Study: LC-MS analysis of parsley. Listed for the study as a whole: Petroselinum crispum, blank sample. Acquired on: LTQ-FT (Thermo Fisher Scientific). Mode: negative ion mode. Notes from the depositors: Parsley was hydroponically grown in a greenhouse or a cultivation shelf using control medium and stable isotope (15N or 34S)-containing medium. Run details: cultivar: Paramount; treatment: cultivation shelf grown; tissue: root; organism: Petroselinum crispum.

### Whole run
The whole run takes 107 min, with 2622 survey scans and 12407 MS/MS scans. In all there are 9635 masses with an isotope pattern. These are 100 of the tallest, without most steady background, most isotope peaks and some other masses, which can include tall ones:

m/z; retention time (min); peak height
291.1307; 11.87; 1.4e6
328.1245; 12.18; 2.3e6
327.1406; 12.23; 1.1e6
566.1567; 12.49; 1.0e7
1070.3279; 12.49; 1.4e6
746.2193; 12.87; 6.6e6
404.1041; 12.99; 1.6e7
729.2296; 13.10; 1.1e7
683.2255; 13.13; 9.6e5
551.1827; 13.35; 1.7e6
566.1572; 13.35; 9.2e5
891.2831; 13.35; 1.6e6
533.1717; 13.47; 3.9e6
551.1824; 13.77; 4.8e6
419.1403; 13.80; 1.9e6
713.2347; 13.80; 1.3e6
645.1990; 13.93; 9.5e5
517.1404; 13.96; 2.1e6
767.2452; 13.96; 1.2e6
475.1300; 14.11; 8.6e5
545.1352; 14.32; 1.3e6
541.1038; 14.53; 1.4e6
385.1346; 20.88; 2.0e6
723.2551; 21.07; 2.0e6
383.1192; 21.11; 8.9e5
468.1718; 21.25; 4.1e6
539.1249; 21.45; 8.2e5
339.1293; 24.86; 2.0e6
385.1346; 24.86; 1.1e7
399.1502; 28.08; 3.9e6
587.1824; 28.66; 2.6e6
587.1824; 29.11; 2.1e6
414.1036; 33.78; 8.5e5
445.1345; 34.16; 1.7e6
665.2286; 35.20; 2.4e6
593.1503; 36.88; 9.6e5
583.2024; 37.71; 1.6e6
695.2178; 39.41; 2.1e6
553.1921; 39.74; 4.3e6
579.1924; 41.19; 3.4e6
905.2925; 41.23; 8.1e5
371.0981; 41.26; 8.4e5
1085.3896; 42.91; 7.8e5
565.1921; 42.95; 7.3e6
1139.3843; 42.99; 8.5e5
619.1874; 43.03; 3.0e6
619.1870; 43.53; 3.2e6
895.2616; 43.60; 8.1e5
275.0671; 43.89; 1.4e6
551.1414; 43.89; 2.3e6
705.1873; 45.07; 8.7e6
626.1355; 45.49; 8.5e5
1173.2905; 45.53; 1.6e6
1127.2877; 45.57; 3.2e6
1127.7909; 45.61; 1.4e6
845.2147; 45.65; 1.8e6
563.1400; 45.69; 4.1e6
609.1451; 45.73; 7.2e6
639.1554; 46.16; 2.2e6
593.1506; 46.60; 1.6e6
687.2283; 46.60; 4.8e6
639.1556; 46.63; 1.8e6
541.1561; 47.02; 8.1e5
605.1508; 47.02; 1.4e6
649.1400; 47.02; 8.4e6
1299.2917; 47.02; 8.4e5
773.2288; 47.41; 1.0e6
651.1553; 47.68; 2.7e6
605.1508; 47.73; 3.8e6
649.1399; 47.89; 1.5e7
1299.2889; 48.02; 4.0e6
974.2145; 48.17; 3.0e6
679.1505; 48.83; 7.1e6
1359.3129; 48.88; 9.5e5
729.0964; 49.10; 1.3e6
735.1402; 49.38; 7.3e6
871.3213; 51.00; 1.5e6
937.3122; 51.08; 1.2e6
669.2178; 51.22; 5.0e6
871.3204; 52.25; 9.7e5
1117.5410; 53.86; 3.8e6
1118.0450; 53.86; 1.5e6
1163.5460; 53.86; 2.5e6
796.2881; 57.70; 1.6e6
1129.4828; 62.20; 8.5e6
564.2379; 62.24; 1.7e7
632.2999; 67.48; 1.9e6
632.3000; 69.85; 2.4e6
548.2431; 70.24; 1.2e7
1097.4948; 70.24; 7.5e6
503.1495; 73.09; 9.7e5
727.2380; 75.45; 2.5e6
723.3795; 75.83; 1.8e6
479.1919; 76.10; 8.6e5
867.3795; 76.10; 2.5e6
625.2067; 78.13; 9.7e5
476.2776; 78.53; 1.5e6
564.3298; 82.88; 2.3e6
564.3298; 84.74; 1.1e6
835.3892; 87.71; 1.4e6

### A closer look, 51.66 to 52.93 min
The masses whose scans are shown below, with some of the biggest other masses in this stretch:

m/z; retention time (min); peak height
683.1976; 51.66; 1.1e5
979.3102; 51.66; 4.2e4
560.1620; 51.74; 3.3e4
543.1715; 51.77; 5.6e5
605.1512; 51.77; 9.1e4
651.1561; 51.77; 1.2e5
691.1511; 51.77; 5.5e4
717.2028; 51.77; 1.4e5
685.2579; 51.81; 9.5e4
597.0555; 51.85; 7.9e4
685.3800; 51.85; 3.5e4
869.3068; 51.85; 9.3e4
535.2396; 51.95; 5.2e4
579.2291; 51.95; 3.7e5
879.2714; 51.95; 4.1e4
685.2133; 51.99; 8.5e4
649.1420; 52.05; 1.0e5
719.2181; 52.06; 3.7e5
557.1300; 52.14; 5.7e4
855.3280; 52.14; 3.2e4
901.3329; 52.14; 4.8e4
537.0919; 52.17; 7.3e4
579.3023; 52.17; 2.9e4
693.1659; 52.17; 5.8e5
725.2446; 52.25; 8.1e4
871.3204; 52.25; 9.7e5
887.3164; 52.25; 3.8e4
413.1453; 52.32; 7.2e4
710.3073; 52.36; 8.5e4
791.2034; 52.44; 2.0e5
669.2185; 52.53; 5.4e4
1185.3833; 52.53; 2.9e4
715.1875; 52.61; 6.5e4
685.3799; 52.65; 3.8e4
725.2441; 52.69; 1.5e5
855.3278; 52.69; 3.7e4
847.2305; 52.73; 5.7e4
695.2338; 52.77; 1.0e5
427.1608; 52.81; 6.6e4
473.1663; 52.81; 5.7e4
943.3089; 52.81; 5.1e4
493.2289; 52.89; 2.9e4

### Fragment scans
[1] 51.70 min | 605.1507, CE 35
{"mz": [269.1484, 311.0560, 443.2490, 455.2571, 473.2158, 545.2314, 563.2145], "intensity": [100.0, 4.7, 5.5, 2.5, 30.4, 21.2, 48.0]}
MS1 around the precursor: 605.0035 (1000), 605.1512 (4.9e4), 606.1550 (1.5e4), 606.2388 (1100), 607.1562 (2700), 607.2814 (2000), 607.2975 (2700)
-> Ion formula C28H29O15-; adduct and structure open. A better scan would help confirm this. Much of the strong signal is not assigned to this ion.

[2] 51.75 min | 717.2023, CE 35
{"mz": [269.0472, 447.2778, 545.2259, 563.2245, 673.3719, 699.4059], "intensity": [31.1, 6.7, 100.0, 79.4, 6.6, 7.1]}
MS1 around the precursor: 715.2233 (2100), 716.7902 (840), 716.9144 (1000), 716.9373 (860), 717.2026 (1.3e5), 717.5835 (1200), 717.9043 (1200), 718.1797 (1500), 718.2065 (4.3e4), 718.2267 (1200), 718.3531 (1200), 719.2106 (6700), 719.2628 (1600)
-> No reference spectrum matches. Formula candidates: C28H38N4O16P-, score 0.09.

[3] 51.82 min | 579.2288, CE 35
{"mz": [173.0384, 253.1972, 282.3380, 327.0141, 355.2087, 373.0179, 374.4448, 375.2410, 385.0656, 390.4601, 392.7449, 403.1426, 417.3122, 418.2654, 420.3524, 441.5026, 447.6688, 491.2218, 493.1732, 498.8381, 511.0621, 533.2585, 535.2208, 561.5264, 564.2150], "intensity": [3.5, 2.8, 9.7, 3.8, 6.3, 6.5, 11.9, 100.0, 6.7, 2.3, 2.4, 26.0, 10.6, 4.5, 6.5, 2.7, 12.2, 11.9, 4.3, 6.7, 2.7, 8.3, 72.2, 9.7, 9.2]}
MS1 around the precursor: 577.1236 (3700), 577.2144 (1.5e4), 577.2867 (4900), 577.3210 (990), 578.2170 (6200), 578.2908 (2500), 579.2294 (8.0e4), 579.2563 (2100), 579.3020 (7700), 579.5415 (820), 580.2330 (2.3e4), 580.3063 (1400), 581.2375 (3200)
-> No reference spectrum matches. No formula scored well.

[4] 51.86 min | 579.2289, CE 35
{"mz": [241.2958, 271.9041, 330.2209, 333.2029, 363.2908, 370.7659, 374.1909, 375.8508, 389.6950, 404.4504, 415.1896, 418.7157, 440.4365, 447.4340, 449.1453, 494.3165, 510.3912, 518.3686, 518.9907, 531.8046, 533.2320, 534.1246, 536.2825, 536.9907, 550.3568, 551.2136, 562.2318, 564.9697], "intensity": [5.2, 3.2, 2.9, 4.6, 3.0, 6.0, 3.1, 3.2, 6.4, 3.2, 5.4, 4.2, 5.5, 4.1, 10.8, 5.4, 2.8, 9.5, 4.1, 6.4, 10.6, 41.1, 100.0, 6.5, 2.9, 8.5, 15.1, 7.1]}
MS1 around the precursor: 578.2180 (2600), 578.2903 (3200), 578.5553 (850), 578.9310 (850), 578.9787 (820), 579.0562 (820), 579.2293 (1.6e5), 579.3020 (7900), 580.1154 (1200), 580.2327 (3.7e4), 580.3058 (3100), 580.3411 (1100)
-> Best ion formula, uncertain: C25H39O15-. Much of the strong signal is not assigned to this ion.

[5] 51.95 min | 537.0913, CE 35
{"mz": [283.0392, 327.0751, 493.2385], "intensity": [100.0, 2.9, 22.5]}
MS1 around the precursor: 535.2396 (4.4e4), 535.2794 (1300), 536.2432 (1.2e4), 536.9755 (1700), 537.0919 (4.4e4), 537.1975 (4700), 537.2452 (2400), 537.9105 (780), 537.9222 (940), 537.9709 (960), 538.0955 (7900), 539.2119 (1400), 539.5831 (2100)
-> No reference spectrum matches. Formula candidates: C20H25O15S-, score 0.10.

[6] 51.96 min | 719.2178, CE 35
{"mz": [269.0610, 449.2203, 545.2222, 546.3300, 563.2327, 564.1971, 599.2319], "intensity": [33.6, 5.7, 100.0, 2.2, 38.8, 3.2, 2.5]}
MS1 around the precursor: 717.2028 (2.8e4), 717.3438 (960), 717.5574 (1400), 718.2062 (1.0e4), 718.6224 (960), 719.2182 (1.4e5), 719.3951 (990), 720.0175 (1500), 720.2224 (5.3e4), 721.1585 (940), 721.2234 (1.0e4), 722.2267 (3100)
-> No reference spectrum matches. Formula candidates: C28H40N4O16P-, score 0.13.

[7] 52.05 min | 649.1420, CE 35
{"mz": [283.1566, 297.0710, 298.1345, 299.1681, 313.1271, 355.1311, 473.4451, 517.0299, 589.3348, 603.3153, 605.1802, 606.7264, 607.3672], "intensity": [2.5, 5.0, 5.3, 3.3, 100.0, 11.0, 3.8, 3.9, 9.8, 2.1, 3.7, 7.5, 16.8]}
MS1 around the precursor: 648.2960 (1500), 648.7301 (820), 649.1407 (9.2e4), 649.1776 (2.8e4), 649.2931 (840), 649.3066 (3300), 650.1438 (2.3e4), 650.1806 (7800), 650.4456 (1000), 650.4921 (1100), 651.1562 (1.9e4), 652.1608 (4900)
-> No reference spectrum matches. Formula candidates: C21H35N2O17P2-, score 0.13.

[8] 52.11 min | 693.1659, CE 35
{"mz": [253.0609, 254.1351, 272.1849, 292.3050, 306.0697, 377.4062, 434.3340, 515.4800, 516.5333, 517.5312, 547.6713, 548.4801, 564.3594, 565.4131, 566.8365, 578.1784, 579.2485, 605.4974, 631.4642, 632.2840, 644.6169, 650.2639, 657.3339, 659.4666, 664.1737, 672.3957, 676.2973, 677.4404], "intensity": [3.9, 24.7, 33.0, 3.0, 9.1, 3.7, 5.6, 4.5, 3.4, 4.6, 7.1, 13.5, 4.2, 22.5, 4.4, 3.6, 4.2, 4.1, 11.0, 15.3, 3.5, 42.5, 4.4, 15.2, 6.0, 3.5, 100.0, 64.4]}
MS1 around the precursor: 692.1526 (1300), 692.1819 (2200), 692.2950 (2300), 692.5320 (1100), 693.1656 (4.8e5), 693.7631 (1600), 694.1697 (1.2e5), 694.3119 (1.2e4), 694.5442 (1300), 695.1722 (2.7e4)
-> Best ion formula, uncertain: C31H33O18-. This ion alone may not settle the call. Much of the strong signal is not assigned to this ion.

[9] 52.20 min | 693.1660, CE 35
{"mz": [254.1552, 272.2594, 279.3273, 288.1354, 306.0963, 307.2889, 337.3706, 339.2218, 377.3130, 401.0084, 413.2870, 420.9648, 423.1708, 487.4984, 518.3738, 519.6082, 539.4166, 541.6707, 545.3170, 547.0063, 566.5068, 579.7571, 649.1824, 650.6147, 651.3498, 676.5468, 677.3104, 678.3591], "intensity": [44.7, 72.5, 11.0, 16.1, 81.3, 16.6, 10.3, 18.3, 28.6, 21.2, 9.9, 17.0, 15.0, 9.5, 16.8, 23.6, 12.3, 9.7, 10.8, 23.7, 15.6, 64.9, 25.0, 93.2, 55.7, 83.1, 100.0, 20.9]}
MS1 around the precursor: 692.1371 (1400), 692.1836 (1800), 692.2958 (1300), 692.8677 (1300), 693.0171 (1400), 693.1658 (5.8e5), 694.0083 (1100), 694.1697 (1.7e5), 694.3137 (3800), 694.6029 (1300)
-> Best ion formula, uncertain: C31H33O18-. This ion alone may not settle the call. Much of the strong signal is not assigned to this ion.

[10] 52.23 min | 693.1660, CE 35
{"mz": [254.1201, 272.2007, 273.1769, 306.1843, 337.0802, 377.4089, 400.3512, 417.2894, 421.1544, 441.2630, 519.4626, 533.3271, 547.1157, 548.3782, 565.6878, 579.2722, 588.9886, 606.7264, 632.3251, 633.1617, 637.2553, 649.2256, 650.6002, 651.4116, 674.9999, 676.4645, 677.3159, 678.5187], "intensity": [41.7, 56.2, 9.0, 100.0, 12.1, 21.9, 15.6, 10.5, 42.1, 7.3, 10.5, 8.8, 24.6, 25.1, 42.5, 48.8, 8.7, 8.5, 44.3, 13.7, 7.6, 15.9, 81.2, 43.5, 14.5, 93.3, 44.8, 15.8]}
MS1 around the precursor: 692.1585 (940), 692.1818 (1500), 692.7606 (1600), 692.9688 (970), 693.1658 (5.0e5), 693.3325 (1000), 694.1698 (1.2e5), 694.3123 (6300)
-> Best ion formula, uncertain: C31H33O18-. This ion alone may not settle the call. Much of the strong signal is not assigned to this ion.

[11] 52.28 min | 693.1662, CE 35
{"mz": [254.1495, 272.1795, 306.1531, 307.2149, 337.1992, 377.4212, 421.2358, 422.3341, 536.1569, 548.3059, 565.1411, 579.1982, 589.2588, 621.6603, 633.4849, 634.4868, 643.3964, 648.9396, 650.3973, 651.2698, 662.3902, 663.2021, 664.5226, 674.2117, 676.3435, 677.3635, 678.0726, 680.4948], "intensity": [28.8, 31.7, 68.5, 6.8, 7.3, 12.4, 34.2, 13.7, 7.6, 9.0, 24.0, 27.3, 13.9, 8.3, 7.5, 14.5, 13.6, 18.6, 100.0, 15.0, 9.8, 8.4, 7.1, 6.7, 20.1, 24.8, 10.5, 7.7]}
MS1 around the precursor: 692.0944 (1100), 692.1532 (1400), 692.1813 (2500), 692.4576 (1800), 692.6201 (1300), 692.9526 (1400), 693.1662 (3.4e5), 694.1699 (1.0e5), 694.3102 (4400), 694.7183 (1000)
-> Best ion formula, uncertain: C31H33O18-. This ion alone may not settle the call. Much of the strong signal is not assigned to this ion.

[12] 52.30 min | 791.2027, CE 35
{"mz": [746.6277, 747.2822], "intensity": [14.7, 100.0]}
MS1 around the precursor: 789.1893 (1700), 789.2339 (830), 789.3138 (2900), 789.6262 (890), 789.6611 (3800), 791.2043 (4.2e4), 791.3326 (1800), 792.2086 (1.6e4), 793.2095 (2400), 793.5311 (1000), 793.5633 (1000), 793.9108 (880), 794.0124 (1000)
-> Best ion formula, uncertain: C36H39O20-. A better scan would help confirm this. Much of the strong signal is not assigned to this ion.

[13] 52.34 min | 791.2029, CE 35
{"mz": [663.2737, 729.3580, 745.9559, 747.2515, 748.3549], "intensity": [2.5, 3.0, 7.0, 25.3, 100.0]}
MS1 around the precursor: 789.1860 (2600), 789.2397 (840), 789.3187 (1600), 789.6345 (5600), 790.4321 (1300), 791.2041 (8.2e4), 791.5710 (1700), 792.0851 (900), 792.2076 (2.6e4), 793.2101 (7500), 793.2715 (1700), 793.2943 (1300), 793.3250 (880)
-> Best ion formula, uncertain: C36H39O20-. A better scan would help confirm this. Much of the strong signal is not assigned to this ion.

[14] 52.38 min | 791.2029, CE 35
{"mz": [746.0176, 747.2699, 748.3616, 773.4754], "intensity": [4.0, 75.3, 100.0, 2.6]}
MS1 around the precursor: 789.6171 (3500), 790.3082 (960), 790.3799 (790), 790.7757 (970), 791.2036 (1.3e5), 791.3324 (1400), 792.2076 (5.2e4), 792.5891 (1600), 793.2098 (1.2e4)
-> Best ion formula, uncertain: C36H39O20-. A better scan would help confirm this. Much of the strong signal is not assigned to this ion.

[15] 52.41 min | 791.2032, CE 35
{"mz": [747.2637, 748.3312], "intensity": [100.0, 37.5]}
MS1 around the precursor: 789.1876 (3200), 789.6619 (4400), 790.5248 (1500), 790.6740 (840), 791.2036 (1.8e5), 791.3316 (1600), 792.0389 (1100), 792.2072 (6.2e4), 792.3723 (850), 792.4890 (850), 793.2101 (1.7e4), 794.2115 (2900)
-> Best ion formula, uncertain: C36H39O20-. Much of the strong signal is not assigned to this ion.

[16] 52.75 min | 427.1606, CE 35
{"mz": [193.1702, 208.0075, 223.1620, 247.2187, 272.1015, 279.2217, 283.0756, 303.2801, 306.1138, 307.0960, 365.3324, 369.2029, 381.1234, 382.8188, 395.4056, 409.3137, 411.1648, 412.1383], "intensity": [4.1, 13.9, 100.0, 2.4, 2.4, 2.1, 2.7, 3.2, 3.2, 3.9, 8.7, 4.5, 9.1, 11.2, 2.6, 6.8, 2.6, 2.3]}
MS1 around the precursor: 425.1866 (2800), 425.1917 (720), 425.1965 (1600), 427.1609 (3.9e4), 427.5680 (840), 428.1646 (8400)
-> Best ion formula, uncertain: C20H27O10-. This ion alone may not settle the call. Much of the strong signal is not assigned to this ion.

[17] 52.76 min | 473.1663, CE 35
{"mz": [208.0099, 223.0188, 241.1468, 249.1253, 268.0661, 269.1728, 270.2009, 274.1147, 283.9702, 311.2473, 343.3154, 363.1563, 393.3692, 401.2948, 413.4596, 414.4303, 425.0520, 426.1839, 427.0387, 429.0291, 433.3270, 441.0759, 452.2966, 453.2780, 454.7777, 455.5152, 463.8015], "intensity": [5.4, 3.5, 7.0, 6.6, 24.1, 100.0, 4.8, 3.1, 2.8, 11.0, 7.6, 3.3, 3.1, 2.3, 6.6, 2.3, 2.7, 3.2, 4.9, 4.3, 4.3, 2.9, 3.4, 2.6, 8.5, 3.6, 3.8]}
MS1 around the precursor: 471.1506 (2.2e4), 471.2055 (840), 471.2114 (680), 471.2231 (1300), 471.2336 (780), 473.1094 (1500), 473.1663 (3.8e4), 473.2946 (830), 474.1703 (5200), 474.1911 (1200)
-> Best ion formula, uncertain: C21H29O12-. A better scan would help confirm this. Much of the strong signal is not assigned to this ion.

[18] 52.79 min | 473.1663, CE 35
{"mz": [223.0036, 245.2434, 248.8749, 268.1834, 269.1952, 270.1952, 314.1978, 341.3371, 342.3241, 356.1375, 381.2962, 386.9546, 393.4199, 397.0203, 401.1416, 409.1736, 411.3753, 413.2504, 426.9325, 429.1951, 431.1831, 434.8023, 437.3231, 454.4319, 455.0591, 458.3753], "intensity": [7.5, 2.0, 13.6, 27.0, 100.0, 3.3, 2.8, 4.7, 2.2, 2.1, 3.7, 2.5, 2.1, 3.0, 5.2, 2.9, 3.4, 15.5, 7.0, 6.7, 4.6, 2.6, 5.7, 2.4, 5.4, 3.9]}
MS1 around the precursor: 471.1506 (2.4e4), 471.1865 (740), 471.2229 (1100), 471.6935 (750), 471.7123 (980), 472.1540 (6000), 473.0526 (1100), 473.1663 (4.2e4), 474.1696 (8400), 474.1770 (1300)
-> Best ion formula, uncertain: C21H29O12-. A better scan would help confirm this. Much of the strong signal is not assigned to this ion.

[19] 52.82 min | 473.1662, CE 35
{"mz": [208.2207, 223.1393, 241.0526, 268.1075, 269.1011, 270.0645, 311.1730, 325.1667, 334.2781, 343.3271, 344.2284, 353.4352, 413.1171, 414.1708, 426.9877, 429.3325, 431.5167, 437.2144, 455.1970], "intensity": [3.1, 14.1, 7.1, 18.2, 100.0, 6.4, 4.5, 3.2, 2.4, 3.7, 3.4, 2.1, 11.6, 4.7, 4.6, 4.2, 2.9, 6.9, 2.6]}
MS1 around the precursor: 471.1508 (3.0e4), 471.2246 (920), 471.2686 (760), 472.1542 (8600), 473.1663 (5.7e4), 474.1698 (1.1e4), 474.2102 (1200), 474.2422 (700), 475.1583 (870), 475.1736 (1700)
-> Best ion formula, uncertain: C21H29O12-.

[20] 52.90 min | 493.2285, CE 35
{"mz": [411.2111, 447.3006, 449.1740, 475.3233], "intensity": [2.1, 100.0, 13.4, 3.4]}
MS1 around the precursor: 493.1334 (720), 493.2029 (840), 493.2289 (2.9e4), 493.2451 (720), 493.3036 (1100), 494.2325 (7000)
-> Best ion formula, uncertain: C22H37O12-. A better scan would help confirm this. Much of the strong signal is not assigned to this ion.

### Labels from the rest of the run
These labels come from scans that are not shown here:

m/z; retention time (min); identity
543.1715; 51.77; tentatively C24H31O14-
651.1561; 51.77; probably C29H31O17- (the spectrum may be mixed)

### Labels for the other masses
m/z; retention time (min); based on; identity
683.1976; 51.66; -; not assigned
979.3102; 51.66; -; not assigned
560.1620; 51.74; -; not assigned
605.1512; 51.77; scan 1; probably C28H29O15- (the spectrum may be mixed)
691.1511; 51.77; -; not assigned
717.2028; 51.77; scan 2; not assigned
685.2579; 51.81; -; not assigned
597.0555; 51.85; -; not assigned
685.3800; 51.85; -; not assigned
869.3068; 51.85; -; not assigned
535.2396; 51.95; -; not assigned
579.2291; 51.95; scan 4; tentatively C25H39O15- (the spectrum may be mixed)
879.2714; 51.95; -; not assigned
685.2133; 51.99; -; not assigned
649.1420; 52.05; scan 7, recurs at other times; not assigned (perhaps background, or a peak's tail)
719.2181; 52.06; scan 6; not assigned
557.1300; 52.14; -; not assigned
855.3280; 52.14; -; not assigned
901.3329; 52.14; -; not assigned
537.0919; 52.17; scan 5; not assigned
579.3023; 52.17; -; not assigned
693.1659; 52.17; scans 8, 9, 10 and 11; tentatively C31H33O18- (the spectrum may be mixed)
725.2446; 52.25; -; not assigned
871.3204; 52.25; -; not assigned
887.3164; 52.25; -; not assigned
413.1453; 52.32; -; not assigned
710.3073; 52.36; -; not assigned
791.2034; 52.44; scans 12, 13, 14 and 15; tentatively C36H39O20- (the spectrum may be mixed)
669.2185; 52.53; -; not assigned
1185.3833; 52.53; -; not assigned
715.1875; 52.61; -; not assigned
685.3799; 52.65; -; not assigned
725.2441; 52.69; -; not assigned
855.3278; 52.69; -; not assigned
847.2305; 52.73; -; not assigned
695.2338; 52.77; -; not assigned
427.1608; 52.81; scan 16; tentatively C20H27O10- (the spectrum may be mixed)
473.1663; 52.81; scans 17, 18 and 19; tentatively C21H29O12- (the spectrum may be mixed)
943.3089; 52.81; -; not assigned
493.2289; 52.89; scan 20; tentatively C22H37O12- (the spectrum may be mixed)